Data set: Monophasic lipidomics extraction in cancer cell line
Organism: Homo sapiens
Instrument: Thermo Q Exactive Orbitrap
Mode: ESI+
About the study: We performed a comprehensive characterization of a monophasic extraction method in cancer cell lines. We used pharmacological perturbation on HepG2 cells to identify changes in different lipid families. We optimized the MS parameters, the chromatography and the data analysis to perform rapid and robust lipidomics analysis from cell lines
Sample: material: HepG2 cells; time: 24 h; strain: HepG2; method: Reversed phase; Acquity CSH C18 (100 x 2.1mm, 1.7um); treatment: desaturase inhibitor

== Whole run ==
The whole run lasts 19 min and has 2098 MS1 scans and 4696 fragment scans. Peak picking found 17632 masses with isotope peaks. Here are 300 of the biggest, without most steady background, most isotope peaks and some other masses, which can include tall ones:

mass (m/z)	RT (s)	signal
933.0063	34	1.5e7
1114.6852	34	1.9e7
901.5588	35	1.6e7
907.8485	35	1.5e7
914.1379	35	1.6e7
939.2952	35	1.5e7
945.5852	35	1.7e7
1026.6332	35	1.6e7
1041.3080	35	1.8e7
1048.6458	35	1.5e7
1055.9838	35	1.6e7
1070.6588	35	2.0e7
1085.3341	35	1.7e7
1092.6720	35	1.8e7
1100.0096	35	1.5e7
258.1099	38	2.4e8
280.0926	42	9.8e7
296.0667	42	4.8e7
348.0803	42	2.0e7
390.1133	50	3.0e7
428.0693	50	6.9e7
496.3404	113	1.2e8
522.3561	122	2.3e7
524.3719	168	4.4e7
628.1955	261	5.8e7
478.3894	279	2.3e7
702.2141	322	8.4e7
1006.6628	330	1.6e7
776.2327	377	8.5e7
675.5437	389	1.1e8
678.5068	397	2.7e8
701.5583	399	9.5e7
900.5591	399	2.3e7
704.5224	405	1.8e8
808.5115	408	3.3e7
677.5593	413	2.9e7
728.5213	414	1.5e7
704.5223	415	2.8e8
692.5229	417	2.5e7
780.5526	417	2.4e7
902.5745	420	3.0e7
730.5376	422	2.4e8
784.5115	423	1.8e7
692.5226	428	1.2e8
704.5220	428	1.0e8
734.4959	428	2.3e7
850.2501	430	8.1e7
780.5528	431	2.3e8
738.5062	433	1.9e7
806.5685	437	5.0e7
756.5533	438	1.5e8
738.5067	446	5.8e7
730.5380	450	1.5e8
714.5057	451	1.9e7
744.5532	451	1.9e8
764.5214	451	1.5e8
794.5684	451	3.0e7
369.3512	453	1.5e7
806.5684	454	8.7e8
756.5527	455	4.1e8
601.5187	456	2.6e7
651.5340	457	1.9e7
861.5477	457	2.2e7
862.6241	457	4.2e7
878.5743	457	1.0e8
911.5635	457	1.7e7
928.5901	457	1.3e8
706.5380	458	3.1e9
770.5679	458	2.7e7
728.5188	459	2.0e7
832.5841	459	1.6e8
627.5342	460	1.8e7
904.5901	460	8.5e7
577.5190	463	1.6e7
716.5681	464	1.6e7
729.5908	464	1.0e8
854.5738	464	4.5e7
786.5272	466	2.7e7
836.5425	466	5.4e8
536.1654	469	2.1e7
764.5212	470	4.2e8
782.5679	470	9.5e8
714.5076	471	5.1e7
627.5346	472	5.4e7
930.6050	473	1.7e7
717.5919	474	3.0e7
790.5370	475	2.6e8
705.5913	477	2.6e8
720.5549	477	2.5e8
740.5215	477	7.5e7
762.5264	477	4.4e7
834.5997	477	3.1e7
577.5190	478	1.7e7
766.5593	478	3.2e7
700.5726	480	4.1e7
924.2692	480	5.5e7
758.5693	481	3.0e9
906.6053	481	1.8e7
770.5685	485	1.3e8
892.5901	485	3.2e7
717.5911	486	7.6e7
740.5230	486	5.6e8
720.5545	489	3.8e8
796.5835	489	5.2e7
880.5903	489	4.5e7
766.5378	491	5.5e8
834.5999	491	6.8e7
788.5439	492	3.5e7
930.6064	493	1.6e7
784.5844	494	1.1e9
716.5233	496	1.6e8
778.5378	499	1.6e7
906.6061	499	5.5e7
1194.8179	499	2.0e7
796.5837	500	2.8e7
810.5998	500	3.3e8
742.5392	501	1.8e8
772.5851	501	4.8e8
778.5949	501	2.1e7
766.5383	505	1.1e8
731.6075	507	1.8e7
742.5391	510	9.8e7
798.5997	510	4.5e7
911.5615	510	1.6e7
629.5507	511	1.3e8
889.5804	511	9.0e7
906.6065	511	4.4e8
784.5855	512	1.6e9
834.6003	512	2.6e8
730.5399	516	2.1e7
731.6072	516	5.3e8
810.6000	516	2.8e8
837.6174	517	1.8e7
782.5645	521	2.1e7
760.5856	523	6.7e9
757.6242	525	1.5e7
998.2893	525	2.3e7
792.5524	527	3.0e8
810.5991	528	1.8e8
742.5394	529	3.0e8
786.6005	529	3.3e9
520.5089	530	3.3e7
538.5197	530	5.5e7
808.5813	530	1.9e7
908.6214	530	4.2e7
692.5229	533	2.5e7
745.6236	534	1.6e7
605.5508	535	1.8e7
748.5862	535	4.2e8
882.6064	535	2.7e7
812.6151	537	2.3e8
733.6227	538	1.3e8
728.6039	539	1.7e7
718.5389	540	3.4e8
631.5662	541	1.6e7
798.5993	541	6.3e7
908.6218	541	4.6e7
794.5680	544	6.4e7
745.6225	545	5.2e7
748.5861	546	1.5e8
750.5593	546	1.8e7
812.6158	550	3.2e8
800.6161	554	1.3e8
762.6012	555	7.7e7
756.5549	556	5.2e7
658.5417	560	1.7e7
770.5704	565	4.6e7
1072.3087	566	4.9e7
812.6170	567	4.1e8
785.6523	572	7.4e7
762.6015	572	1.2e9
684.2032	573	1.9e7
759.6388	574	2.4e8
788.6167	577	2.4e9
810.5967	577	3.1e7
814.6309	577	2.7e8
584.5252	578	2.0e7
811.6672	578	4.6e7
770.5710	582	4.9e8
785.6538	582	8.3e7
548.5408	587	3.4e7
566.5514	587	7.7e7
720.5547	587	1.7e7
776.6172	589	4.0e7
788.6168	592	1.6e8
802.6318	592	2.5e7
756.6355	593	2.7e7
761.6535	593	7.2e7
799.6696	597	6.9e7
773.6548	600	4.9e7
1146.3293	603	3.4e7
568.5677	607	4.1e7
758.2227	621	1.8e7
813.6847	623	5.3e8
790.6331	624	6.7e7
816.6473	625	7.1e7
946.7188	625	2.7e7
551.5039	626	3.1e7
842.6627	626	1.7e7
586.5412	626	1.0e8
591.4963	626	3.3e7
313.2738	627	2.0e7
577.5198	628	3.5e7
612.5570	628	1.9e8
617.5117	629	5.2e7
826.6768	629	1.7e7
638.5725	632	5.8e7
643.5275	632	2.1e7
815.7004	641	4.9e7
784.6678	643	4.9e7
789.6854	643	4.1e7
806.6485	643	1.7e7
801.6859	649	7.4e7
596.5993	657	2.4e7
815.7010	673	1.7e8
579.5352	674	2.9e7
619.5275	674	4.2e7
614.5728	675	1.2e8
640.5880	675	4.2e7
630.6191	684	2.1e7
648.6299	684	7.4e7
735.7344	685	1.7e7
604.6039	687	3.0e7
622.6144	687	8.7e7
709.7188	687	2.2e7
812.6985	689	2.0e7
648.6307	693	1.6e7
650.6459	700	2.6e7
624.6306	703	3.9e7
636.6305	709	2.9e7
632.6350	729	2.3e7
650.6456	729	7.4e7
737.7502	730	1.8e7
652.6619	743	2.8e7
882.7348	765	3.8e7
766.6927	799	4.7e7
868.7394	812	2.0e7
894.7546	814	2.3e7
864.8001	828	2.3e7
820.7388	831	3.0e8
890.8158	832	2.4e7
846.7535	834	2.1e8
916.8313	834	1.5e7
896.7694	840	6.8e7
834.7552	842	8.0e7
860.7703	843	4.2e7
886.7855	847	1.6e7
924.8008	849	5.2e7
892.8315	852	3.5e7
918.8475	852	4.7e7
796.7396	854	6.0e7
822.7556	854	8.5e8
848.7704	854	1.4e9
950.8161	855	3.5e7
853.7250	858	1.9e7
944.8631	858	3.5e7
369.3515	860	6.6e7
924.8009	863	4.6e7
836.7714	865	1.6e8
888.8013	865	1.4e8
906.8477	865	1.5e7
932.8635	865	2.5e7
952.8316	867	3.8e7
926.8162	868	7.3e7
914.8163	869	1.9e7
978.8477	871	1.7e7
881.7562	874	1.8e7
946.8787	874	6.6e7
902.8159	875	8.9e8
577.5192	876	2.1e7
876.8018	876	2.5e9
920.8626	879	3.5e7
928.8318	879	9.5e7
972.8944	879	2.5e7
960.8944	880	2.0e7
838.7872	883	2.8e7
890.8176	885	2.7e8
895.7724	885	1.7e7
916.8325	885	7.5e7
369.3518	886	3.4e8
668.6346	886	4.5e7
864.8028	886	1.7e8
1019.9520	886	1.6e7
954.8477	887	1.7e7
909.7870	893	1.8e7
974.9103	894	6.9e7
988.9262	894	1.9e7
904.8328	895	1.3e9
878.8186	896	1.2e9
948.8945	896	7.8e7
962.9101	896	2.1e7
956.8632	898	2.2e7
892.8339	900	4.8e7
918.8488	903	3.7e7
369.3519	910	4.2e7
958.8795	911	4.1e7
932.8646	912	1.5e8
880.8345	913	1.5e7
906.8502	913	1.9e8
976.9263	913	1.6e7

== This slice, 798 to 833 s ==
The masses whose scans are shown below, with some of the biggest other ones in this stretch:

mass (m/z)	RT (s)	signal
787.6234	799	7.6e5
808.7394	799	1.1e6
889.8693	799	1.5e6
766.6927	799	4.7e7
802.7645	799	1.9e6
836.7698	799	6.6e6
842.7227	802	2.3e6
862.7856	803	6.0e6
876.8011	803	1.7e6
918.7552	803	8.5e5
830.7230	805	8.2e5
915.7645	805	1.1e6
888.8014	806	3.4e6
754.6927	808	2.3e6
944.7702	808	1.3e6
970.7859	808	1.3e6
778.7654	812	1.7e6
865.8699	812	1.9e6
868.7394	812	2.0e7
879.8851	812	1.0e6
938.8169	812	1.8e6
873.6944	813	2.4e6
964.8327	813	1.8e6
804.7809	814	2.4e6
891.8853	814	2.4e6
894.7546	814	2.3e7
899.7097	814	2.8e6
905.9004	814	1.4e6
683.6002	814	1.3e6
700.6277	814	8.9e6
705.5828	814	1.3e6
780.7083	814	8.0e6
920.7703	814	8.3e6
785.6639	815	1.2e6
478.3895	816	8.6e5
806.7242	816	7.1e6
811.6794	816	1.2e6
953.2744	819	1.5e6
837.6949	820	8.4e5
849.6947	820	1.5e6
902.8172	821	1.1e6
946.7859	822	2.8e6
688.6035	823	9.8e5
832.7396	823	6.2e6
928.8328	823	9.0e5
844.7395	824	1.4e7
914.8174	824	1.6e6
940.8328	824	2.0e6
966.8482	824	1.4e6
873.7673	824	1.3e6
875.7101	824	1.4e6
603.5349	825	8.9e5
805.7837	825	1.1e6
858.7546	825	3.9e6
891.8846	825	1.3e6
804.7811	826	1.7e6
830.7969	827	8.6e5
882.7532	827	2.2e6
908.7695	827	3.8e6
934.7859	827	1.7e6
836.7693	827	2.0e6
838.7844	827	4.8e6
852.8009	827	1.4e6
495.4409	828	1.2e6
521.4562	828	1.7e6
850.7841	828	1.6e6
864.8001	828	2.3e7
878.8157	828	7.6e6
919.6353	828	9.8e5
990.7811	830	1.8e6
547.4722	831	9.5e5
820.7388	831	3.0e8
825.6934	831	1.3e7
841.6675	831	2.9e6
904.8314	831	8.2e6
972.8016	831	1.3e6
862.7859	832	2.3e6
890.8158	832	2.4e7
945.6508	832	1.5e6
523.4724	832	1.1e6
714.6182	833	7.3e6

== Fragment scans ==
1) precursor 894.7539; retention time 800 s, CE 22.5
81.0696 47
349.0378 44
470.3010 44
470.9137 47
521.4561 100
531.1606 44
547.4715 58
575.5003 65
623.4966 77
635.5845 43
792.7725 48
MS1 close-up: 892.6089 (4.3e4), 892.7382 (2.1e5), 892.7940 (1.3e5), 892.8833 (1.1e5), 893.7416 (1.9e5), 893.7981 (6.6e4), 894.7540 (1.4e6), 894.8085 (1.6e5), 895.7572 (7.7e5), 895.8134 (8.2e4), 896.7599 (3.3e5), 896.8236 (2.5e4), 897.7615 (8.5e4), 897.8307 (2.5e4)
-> Composition C57H100NO6+; not identified further. Likely class: Glycerolipids.
Peaks: m/z 81.0696 C6H9+ | m/z 470.3010 C29H42O5+• | m/z 521.4561 C33H61O4+ | m/z 547.4715 C35H63O4+ | m/z 575.5003 C37H67O4+ | m/z 792.7725 C55H100O2+•

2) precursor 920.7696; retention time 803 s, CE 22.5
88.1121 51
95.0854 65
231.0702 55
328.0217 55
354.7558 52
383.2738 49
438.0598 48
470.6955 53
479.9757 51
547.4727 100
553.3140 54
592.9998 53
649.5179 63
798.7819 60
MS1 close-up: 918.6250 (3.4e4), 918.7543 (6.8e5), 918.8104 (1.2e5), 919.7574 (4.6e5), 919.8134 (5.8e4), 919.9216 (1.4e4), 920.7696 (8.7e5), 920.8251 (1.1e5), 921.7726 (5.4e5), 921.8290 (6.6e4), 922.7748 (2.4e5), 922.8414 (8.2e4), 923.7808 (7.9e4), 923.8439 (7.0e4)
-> Ion formula probably C59H102NO6+.

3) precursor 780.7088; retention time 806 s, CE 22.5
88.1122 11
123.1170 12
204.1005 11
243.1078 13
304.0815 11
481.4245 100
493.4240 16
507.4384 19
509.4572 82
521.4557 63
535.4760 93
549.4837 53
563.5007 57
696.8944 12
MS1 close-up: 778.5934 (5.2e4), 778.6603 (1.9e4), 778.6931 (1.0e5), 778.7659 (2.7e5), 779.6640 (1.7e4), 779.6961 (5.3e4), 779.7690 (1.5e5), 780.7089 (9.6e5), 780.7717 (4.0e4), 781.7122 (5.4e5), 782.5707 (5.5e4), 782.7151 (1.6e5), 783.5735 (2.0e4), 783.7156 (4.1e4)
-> Composition C48H94NO6+; not identified further.
Peaks: m/z 123.1170 C9H15+ | m/z 481.4245 C30H57O4+ | m/z 493.4240 C31H57O4+ | m/z 507.4384 C32H59O4+ | m/z 509.4572 C32H61O4+ | m/z 521.4557 C33H61O4+ | m/z 563.5007 C36H67O4+

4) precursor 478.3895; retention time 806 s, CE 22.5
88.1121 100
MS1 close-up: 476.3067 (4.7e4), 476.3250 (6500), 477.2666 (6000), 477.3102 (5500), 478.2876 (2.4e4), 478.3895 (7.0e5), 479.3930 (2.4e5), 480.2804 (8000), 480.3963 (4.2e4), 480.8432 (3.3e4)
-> Ion formula probably C29H52NO4+.
Peaks: m/z 88.1121 C5H14N+

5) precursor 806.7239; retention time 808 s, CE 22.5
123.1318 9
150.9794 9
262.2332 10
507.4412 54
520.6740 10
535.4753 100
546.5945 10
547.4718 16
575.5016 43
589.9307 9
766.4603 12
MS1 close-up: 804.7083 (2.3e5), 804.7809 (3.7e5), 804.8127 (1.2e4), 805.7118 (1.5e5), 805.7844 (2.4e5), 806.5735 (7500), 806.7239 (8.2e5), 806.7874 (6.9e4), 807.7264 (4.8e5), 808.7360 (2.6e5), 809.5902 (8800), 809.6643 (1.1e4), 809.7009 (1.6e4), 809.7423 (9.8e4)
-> Level 3: TG 47:2 | C50H92O6 | [M+NH4]+.
Peaks: m/z 507.4412 C32H59O4+ | m/z 535.4753 C34H63O4+ | m/z 546.5945 C38H76N+ | m/z 547.4718 C35H63O4+ | m/z 575.5016 C37H67O4+

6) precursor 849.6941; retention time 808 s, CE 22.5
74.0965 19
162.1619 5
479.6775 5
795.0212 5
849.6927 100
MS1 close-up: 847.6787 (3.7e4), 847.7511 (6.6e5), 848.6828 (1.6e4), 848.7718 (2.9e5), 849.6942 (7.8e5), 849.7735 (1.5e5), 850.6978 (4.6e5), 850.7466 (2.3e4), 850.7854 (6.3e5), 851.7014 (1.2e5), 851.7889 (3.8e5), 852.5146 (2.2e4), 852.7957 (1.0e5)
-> Ion formula probably C53H94NaO6+. A better scan would help confirm this.

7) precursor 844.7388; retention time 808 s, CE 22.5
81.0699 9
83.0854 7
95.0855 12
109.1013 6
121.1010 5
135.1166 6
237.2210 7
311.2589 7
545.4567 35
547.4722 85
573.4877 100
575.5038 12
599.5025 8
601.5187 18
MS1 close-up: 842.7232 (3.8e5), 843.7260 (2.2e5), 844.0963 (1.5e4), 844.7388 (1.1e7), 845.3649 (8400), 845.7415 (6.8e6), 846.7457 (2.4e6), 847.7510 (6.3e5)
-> Level 3: TG 50:4 | C53H94O6 | [M+NH4]+. Sum composition; the individual chains are not resolved.
Peaks: m/z 81.0699 C6H9+ | m/z 83.0854 C6H11+ | m/z 95.0855 C7H11+ | m/z 109.1013 C8H13+ | m/z 121.1010 C9H13+ | m/z 135.1166 C10H15+ | m/z 237.2210 C16H29O+ | m/z 311.2589 C19H35O3+ | m/z 545.4567 C35H61O4+ | m/z 547.4722 C35H63O4+ | m/z 573.4877 C37H65O4+ | m/z 575.5038 C37H67O4+ | m/z 599.5025 C39H67O4+ | m/z 601.5187 C39H69O4+

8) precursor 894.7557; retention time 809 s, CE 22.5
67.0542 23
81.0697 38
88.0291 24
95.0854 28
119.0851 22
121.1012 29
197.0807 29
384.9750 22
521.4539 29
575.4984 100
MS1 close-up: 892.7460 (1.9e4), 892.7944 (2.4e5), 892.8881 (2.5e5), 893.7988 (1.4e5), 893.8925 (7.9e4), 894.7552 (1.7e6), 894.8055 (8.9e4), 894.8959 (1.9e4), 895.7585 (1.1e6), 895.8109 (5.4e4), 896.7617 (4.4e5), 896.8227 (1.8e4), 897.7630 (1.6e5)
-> Ion formula probably C57H100NO6+.
Peaks: m/z 67.0542 C5H7+ | m/z 81.0697 C6H9+ | m/z 95.0854 C7H11+ | m/z 119.0851 C9H11+ | m/z 121.1012 C9H13+ | m/z 197.0807 C10H13O4+ | m/z 521.4539 C33H61O4+

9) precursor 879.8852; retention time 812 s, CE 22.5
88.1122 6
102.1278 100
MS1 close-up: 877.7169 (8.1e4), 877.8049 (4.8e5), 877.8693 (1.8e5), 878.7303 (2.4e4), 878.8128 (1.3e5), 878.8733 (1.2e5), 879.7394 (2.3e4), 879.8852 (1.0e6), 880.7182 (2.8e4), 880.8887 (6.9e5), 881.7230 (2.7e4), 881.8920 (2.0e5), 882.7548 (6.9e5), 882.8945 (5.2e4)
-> By mass alone: 102.1278 C6H16N+, 88.1122 C5H14N+. Formula: undetermined. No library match.

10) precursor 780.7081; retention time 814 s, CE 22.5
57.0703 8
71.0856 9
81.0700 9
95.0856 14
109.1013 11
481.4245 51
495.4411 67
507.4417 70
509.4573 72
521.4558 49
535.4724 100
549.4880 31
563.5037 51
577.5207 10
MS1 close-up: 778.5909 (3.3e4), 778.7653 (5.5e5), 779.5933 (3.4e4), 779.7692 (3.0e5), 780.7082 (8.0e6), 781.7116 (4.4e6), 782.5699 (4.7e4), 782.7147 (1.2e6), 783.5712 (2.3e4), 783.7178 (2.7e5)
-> [M+NH4]+ of TG 45:1, C48H90O6 (rule-based lipid annotation).
Peaks: m/z 57.0703 C4H9+ | m/z 71.0856 C5H11+ | m/z 81.0700 C6H9+ | m/z 95.0856 C7H11+ | m/z 109.1013 C8H13+ | m/z 481.4245 C30H57O4+ | m/z 495.4411 C31H59O4+ | m/z 507.4417 C32H59O4+ | m/z 509.4573 C32H61O4+ | m/z 521.4558 C33H61O4+ | m/z 535.4724 C34H63O4+ | m/z 549.4880 C35H65O4+ | m/z 563.5037 C36H67O4+ | m/z 577.5207 C37H69O4+

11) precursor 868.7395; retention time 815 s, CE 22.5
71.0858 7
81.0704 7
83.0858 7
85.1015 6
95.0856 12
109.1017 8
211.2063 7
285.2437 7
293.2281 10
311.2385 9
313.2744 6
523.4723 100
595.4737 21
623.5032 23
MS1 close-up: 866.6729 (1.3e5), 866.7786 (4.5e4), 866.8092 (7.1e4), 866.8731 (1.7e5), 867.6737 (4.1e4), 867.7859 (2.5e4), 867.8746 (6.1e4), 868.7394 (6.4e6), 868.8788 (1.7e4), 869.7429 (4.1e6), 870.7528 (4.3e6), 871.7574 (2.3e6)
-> [M+NH4]+ of TG 52:6, C55H94O6 (rule-based lipid annotation). Only the total of carbons and double bonds is known.
Peaks: m/z 71.0858 C5H11+ | m/z 81.0704 C6H9+ | m/z 83.0858 C6H11+ | m/z 85.1015 C6H13+ | m/z 95.0856 C7H11+ | m/z 109.1017 C8H13+ | m/z 211.2063 C14H27O+ | m/z 285.2437 C17H33O3+ | m/z 293.2281 C22H29+ | m/z 311.2385 C22H31O+ | m/z 313.2744 C19H37O3+ | m/z 523.4723 C33H63O4+ | m/z 595.4737 C39H63O4+ | m/z 623.5032 C41H67O4+

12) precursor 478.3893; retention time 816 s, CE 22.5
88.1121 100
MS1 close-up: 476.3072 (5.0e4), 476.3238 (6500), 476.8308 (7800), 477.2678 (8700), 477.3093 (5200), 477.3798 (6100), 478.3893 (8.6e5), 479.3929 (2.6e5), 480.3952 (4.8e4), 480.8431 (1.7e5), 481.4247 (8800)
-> Composition C29H52NO4+; not identified further. Likely class: Steroids and steroid derivatives.
Peaks: m/z 88.1121 C5H14N+

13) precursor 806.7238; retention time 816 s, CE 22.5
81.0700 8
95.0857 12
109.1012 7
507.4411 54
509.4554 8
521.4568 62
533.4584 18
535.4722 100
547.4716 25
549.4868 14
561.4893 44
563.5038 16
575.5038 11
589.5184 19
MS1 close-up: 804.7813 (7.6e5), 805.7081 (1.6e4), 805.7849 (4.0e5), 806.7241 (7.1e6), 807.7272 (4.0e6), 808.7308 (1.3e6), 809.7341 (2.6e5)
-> Level 3: TG 47:2 | C50H92O6 | [M+NH4]+.
Peaks: m/z 81.0700 C6H9+ | m/z 95.0857 C7H11+ | m/z 109.1012 C8H13+ | m/z 507.4411 C32H59O4+ | m/z 509.4554 C32H61O4+ | m/z 521.4568 C33H61O4+ | m/z 533.4584 C34H61O4+ | m/z 535.4722 C34H63O4+ | m/z 547.4716 C35H63O4+ | m/z 549.4868 C35H65O4+ | m/z 561.4893 C36H65O4+ | m/z 563.5038 C36H67O4+ | m/z 575.5038 C37H67O4+ | m/z 589.5184 C38H69O4+

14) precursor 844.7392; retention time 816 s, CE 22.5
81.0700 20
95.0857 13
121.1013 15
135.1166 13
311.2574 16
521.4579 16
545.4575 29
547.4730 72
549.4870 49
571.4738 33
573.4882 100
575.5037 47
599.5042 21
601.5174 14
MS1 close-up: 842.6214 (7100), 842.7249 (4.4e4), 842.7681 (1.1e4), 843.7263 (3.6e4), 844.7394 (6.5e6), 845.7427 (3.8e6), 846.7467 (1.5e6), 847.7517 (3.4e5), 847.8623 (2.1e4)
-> Lipid: TG 50:4 (C53H94O6, [M+NH4]+). Sum composition; the individual chains are not resolved.
Peaks: m/z 81.0700 C6H9+ | m/z 95.0857 C7H11+ | m/z 121.1013 C9H13+ | m/z 135.1166 C10H15+ | m/z 311.2574 C19H35O3+ | m/z 521.4579 C33H61O4+ | m/z 545.4575 C35H61O4+ | m/z 547.4730 C35H63O4+ | m/z 549.4870 C35H65O4+ | m/z 571.4738 C37H63O4+ | m/z 573.4882 C37H65O4+ | m/z 575.5037 C37H67O4+ | m/z 599.5042 C39H67O4+ | m/z 601.5174 C39H69O4+

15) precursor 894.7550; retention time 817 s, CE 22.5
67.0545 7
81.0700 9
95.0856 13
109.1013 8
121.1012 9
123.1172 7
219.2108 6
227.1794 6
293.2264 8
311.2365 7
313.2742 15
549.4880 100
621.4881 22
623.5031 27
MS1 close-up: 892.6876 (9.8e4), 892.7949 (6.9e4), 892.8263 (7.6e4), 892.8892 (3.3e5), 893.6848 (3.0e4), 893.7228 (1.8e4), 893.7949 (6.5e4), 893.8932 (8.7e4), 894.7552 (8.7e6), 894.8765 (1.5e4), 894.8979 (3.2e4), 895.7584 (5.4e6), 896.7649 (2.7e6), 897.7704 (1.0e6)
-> triacylglycerol; TG 54:7; C57H96O6; [M+NH4]+. Only the total of carbons and double bonds is known.
Peaks: m/z 67.0545 C5H7+ | m/z 81.0700 C6H9+ | m/z 95.0856 C7H11+ | m/z 109.1013 C8H13+ | m/z 121.1012 C9H13+ | m/z 123.1172 C9H15+ | m/z 219.2108 C16H27+ | m/z 227.1794 C17H23+ | m/z 293.2264 C22H29+ | m/z 311.2365 C22H31O+ | m/z 313.2742 C19H37O3+ | m/z 549.4880 C35H65O4+ | m/z 621.4881 C41H65O4+ | m/z 623.5031 C41H67O4+

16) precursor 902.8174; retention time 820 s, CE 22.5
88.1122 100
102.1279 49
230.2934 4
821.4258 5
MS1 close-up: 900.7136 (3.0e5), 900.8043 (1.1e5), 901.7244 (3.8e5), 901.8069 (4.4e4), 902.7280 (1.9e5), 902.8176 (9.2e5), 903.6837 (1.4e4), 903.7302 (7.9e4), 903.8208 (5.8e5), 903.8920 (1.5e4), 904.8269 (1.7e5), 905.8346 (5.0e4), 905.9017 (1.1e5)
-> Composition C57H108NO6+; not identified further.

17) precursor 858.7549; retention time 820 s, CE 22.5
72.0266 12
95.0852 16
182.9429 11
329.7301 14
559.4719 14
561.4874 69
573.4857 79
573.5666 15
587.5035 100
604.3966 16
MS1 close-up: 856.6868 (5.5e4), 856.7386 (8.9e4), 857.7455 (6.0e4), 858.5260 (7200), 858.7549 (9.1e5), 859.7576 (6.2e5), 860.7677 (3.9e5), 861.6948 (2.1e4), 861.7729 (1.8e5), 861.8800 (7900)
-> triacylglycerol; TG 51:4; C54H96O6; [M+NH4]+.
Peaks: m/z 95.0852 C7H11+ | m/z 559.4719 C36H63O4+ | m/z 561.4874 C36H65O4+ | m/z 573.4857 C37H65O4+ | m/z 587.5035 C38H67O4+

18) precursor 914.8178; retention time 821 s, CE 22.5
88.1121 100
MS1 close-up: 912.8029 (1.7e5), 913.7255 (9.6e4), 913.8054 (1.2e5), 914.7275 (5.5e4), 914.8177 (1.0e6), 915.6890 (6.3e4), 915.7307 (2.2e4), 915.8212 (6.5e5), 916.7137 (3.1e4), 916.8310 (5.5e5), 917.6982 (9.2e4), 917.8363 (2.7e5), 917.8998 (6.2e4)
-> Ion formula probably C58H108NO6+.

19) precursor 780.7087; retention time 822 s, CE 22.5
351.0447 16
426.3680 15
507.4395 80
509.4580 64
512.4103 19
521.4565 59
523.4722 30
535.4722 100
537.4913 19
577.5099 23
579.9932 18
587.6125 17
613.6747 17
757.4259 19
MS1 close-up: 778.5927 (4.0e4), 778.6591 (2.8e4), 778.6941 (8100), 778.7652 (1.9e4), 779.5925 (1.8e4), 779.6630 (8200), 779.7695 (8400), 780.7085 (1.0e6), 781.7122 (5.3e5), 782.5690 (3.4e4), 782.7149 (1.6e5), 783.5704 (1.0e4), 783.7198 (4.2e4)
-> Composition C48H94NO6+; not identified further. Likely class: Glycerolipids.
Peaks: m/z 507.4395 C32H59O4+ | m/z 509.4580 C32H61O4+ | m/z 521.4565 C33H61O4+ | m/z 523.4722 C33H63O4+ | m/z 535.4722 C34H63O4+ | m/z 577.5099 C36H67NO4+• | m/z 587.6125 C41H79O+

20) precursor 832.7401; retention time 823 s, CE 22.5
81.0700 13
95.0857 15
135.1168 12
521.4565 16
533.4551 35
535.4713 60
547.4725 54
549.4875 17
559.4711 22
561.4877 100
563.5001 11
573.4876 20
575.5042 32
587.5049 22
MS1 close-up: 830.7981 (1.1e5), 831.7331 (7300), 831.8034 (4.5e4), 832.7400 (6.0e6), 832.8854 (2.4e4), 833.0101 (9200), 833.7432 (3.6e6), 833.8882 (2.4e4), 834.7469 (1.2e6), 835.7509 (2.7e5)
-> Lipid: TG 49:3 (C52H94O6, [M+NH4]+).
Peaks: m/z 81.0700 C6H9+ | m/z 95.0857 C7H11+ | m/z 135.1168 C10H15+ | m/z 521.4565 C33H61O4+ | m/z 533.4551 C34H61O4+ | m/z 535.4713 C34H63O4+ | m/z 547.4725 C35H63O4+ | m/z 549.4875 C35H65O4+ | m/z 559.4711 C36H63O4+ | m/z 561.4877 C36H65O4+ | m/z 563.5001 C36H67O4+ | m/z 573.4876 C37H65O4+ | m/z 575.5042 C37H67O4+ | m/z 587.5049 C38H67O4+

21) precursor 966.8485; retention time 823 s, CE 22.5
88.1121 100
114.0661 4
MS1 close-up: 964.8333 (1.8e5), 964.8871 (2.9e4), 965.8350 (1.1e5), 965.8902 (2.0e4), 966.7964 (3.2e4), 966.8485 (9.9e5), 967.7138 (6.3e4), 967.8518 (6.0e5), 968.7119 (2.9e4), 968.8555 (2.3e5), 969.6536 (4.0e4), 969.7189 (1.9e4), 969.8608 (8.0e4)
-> Ion formula probably C62H112NO6+. A better scan would help confirm this.

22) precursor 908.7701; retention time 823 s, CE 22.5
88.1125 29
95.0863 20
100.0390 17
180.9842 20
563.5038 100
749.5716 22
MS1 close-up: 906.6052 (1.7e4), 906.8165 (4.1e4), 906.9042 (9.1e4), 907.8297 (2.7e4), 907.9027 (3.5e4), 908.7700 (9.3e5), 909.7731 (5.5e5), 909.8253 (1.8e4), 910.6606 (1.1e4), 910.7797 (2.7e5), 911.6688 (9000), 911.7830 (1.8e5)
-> Ion formula probably C58H102NO6+. Likely class: Glycerolipids.
Peaks: m/z 95.0863 C7H11+ | m/z 563.5038 C36H67O4+

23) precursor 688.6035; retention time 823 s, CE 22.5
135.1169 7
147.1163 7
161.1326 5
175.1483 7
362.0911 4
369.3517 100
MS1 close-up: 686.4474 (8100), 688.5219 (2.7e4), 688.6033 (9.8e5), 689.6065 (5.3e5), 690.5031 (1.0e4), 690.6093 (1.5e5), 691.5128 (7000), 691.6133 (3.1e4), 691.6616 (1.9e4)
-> [M+NH4]+ of CE 20:5, C47H74O2 (rule-based lipid annotation). Double-bond position and branching are not determined.
Peaks: m/z 135.1169 C10H15+ | m/z 147.1163 C11H15+ | m/z 161.1326 C12H17+ | m/z 175.1483 C13H19+ | m/z 369.3517 C27H45+

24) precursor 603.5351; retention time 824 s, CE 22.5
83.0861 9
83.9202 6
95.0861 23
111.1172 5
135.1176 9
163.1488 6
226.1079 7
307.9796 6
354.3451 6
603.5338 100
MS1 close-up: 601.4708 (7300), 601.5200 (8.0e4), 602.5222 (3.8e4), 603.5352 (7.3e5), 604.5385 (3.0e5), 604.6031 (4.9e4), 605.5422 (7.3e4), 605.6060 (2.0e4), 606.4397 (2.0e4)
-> Ion formula probably C39H71O4+.
Peaks: m/z 83.0861 C6H11+ | m/z 95.0861 C7H11+ | m/z 111.1172 C8H15+ | m/z 135.1176 C10H15+ | m/z 163.1488 C12H19+ | m/z 603.5338 C39H71O4+ (precursor)

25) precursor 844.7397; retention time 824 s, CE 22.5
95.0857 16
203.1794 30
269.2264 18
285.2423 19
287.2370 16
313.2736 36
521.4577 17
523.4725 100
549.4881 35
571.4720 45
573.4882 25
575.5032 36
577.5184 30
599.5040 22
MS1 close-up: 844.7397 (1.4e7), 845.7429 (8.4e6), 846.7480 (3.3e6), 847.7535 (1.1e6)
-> Lipid: TG 50:4 (C53H94O6, [M+NH4]+). Only the total of carbons and double bonds is known.
Peaks: m/z 95.0857 C7H11+ | m/z 203.1794 C15H23+ | m/z 269.2264 C20H29+ | m/z 285.2423 C17H33O3+ | m/z 287.2370 C20H31O+ | m/z 313.2736 C19H37O3+ | m/z 521.4577 C33H61O4+ | m/z 523.4725 C33H63O4+ | m/z 549.4881 C35H65O4+ | m/z 571.4720 C37H63O4+ | m/z 573.4882 C37H65O4+ | m/z 575.5032 C37H67O4+ | m/z 577.5184 C37H69O4+ | m/z 599.5040 C39H67O4+

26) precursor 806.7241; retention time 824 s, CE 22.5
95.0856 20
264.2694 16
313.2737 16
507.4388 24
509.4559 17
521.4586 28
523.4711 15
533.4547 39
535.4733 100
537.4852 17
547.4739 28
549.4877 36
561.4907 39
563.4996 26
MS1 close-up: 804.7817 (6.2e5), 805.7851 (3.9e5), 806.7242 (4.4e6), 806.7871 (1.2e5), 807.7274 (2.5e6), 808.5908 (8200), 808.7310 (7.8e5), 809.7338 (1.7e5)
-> triacylglycerol; TG 47:2; C50H92O6; [M+NH4]+. Sum composition; the individual chains are not resolved.
Peaks: m/z 95.0856 C7H11+ | m/z 264.2694 C18H34N+ | m/z 313.2737 C19H37O3+ | m/z 507.4388 C32H59O4+ | m/z 509.4559 C32H61O4+ | m/z 521.4586 C33H61O4+ | m/z 523.4711 C33H63O4+ | m/z 533.4547 C34H61O4+ | m/z 535.4733 C34H63O4+ | m/z 537.4852 C34H65O4+ | m/z 547.4739 C35H63O4+ | m/z 549.4877 C35H65O4+ | m/z 561.4907 C36H65O4+

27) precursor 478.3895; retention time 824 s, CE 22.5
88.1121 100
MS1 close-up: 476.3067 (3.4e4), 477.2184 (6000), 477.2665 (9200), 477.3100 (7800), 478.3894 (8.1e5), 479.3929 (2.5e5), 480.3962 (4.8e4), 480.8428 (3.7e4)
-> Ion formula probably C29H52NO4+. Likely class: Steroids and steroid derivatives.
Peaks: m/z 88.1121 C5H14N+

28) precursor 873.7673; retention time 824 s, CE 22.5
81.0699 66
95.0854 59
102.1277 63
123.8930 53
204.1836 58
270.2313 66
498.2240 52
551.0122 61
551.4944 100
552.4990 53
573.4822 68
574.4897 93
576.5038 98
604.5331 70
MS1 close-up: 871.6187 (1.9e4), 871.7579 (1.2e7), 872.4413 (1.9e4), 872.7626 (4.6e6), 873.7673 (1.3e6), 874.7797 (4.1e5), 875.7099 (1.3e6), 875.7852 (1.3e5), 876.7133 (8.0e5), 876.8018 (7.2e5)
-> Composition C54H101N2O6+; not identified further. This ion alone may not settle the call.
Peaks: m/z 81.0699 C6H9+ | m/z 95.0854 C7H11+ | m/z 102.1277 C6H16N+ | m/z 552.4990 C34H66NO4+ | m/z 573.4822 C32H65N2O6+ | m/z 604.5331 C38H70NO4+

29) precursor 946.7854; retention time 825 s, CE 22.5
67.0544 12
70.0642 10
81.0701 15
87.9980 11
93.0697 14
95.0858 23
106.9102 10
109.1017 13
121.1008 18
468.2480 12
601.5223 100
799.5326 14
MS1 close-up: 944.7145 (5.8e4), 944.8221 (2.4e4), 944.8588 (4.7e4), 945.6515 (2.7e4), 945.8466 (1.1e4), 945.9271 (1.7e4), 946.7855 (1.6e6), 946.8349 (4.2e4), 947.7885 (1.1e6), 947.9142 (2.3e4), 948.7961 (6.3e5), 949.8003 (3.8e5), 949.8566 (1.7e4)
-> Composition C61H104NO6+; not identified further. Likely class: Glycerolipids.
Peaks: m/z 67.0544 C5H7+ | m/z 81.0701 C6H9+ | m/z 93.0697 C7H9+ | m/z 95.0858 C7H11+ | m/z 109.1017 C8H13+ | m/z 121.1008 C9H13+ | m/z 468.2480 C28H36O6+•

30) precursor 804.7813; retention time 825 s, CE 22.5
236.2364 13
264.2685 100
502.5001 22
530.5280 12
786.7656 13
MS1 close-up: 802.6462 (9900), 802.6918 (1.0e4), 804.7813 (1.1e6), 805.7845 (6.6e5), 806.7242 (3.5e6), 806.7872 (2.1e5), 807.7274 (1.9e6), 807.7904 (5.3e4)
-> C52H102NO4+; most likely C52H101NO4 as [M+H]+. No structure assigned.
Possible structures for C52H101NO4 [M+H]+ (probability): CCCCCCCCCCCCCC=CC(O)C(COC(=O)CCCCCCCCCCCCCCC)NC(=O)CCCCCCCCCCCCCCCCC: 11% | CCCCCCCCCCCCCC=CC(O)C(COC(=O)CCCCCCCCCCCCCCCCC)NC(=O)CCCCCCCCCCCCCCC: 9% | none of these: 80%
Peaks: m/z 236.2364 C16H30N+ | m/z 264.2685 C18H34N+ | m/z 502.5001 C34H64NO+ | m/z 530.5280 C36H68NO+ | m/z 786.7656 C52H100NO3+ (loss of H2O)

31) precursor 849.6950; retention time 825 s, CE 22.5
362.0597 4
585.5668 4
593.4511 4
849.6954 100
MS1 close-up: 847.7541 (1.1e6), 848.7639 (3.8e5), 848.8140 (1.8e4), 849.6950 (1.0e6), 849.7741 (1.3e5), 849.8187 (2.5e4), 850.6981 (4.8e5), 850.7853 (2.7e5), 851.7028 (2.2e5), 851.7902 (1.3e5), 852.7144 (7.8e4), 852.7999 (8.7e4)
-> Ion formula probably C53H94NaO6+. A better scan would help confirm this.

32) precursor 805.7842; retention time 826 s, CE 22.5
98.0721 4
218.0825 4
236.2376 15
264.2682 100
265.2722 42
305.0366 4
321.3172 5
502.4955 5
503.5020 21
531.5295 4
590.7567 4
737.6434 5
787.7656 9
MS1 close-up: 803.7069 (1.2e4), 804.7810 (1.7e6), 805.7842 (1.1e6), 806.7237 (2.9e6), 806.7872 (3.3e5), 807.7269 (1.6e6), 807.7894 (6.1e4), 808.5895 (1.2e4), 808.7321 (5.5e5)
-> [M+H]+ of C52H101NO4; a weak lead is CCCCCCCCCCCCCC=CC(O)C(COC(=O)CCCCCCCCCCCCCCCCC)NC(=O)CCCCCCCCCCCCCCC or something close to it. The selected precursor is its M+1 isotope peak.

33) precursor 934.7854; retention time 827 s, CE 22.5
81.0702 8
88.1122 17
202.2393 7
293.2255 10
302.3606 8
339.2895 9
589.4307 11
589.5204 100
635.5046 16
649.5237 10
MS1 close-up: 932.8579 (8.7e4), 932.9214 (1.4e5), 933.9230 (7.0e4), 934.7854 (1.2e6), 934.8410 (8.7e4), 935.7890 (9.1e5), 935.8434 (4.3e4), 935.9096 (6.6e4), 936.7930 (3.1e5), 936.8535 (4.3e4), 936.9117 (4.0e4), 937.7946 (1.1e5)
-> Composition C60H104NO6+; not identified further. Likely class: Glycerolipids.
Peaks: m/z 81.0702 C6H9+ | m/z 293.2255 C22H29+ | m/z 339.2895 C21H39O3+ | m/z 589.4307 C35H59NO6+• | m/z 589.5204 C38H69O4+ | m/z 635.5046 C42H67O4+ | m/z 649.5237 C39H71NO6+•

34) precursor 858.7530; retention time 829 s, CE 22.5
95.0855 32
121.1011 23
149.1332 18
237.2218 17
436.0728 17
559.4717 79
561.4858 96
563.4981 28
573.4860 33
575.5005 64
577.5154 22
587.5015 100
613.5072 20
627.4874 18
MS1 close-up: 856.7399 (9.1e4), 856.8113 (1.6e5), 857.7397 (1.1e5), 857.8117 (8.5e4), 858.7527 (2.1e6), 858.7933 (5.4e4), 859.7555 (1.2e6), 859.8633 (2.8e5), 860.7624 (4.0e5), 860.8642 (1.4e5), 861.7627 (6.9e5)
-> [M+NH4]+ of TG 51:4, C54H96O6 (rule-based lipid annotation).
Peaks: m/z 95.0855 C7H11+ | m/z 121.1011 C9H13+ | m/z 149.1332 C11H17+ | m/z 237.2218 C16H29O+ | m/z 559.4717 C36H63O4+ | m/z 561.4858 C36H65O4+ | m/z 573.4860 C37H65O4+ | m/z 575.5005 C37H67O4+ | m/z 577.5154 C37H69O4+ | m/z 587.5015 C38H67O4+ | m/z 613.5072 C39H67NO4+•

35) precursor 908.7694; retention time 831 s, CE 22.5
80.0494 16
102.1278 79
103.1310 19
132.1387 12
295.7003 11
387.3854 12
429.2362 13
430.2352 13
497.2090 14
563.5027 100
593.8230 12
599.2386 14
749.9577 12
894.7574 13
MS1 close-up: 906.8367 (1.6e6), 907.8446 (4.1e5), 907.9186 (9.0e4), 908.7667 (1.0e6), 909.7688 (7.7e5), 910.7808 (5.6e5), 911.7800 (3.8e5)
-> Composition C58H102NO6+; not identified further. Likely class: Glycerolipids.
Peaks: m/z 563.5027 C36H67O4+ | m/z 894.7574 C57H100NO6+ (loss of CH2)

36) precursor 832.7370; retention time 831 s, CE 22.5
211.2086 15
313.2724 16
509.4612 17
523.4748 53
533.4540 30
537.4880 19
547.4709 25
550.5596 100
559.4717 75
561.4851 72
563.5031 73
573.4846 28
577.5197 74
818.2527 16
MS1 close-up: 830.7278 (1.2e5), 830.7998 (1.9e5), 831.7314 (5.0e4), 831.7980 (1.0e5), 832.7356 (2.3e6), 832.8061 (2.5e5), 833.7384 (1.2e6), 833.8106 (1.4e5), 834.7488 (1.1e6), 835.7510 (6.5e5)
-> Lipid: TG 49:3 (C52H94O6, [M+NH4]+). Sum composition; the individual chains are not resolved.
Peaks: m/z 313.2724 C19H37O3+ | m/z 523.4748 C33H63O4+ | m/z 533.4540 C34H61O4+ | m/z 537.4880 C34H65O4+ | m/z 547.4709 C35H63O4+ | m/z 559.4717 C36H63O4+ | m/z 561.4851 C36H65O4+ | m/z 563.5031 C36H67O4+ | m/z 573.4846 C37H65O4+ | m/z 577.5197 C37H69O4+

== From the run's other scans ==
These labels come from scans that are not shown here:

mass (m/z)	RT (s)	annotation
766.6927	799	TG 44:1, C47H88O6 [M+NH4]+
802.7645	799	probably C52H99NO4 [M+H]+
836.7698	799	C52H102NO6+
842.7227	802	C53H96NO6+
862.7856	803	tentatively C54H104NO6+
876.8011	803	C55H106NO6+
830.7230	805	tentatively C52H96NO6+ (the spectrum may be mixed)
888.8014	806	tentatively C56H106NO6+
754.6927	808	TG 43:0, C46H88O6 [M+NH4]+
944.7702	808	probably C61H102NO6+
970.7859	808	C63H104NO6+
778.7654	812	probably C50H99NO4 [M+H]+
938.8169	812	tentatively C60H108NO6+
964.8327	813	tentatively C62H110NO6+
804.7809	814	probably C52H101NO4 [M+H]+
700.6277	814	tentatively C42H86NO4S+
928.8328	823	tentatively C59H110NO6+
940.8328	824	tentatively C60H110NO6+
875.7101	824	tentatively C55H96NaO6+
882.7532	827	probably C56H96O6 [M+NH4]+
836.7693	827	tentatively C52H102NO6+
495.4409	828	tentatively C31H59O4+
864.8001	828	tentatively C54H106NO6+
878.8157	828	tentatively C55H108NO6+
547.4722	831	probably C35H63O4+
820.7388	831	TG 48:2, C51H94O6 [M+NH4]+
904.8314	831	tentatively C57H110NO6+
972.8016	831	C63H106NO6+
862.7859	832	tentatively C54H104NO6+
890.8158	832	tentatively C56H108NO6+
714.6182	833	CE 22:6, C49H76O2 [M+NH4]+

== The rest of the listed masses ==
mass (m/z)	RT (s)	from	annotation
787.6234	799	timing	probably [M+K]+ of the molecule that gives 766.6927 (TG 44:1)
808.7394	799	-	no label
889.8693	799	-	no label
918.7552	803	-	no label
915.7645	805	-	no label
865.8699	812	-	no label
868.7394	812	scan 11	TG 52:6, C55H94O6 [M+NH4]+
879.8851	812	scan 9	no label
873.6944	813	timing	probably [M+Na]+ of the molecule that gives 868.7394 (TG 52:6)
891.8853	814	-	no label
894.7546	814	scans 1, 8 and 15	TG 54:7, C57H96O6 [M+NH4]+
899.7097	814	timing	probably [M+Na]+ of the molecule that gives 894.7546 (TG 54:7)
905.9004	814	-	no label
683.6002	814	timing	probably [M+H]+ of the molecule that gives 700.6277 (tentatively C42H82O4S)
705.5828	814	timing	probably [M+Na]+ of the molecule that gives 700.6277 (tentatively C42H82O4S)
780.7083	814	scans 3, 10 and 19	TG 45:1, C48H90O6 [M+NH4]+
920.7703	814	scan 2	tentatively C59H102NO6+
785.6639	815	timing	probably [M+Na]+ of the molecule that gives 780.7083 (TG 45:1)
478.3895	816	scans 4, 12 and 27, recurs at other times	tentatively C29H52NO4+ (perhaps background, or a peak's tail)
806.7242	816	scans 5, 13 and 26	TG 47:2, C50H92O6 [M+NH4]+
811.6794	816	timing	probably [M+Na]+ of the molecule that gives 806.7242 (TG 47:2)
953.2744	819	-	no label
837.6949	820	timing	probably [M+Na]+ of the molecule that gives 832.7396 (TG 49:3)
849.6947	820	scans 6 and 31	tentatively C53H94NaO6+
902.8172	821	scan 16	C57H108NO6+
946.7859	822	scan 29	C61H104NO6+
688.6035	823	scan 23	CE 20:5, C47H74O2 [M+NH4]+
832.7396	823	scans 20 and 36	TG 49:3, C52H94O6 [M+NH4]+
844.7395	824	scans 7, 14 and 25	TG 50:4, C53H94O6 [M+NH4]+
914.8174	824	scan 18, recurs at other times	tentatively C58H108NO6+ (perhaps background, or a peak's tail)
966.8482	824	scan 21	tentatively C62H112NO6+
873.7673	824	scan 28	probably C54H101N2O6+
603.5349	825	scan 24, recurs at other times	tentatively C39H71O4+ (perhaps background, or a peak's tail)
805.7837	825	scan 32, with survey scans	probably an isotope peak of 804.7811
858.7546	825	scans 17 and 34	TG 51:4, C54H96O6 [M+NH4]+
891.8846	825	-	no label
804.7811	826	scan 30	probably C52H101NO4 [M+H]+
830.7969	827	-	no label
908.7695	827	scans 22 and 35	tentatively C58H102NO6+
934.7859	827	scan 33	C60H104NO6+
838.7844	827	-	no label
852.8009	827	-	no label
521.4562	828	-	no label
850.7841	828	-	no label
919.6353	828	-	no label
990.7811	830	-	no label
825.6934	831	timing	probably [M+Na]+ of the molecule that gives 820.7388 (TG 48:2)
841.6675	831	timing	probably [M+K]+ of the molecule that gives 820.7388 (TG 48:2)
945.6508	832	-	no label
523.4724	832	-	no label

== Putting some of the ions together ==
- At 799 s, 2 masses probably come from one molecule, TG 44:1 (C47H88O6): 766.6927 [M+NH4]+ and 787.6234 [M+K]+.
- At 812 s, 2 masses probably come from one molecule, TG 52:6 (C55H94O6): 868.7394 [M+NH4]+ and 873.6944 [M+Na]+.
- At 814 s, 2 masses probably come from one molecule, TG 54:7 (C57H96O6): 894.7546 [M+NH4]+ and 899.7097 [M+Na]+.
- At 814 s, 2 masses probably come from one molecule, TG 45:1 (C48H90O6): 780.7083 [M+NH4]+ and 785.6639 [M+Na]+.
- At 814 s, 3 masses probably come from one molecule, C42H82O4S: 700.6277 [M+NH4]+, 683.6002 [M+H]+ and 705.5828 [M+Na]+.
- At 816 s, 2 masses probably come from one molecule, TG 47:2 (C50H92O6): 806.7242 [M+NH4]+ and 811.6794 [M+Na]+.
- At 823 s, 2 masses probably come from one molecule, TG 49:3 (C52H94O6): 832.7396 [M+NH4]+ and 837.6949 [M+Na]+.
- At 831 s, 3 masses probably come from one molecule, TG 48:2 (C51H94O6): 820.7388 [M+NH4]+, 825.6934 [M+Na]+ and 841.6675 [M+K]+.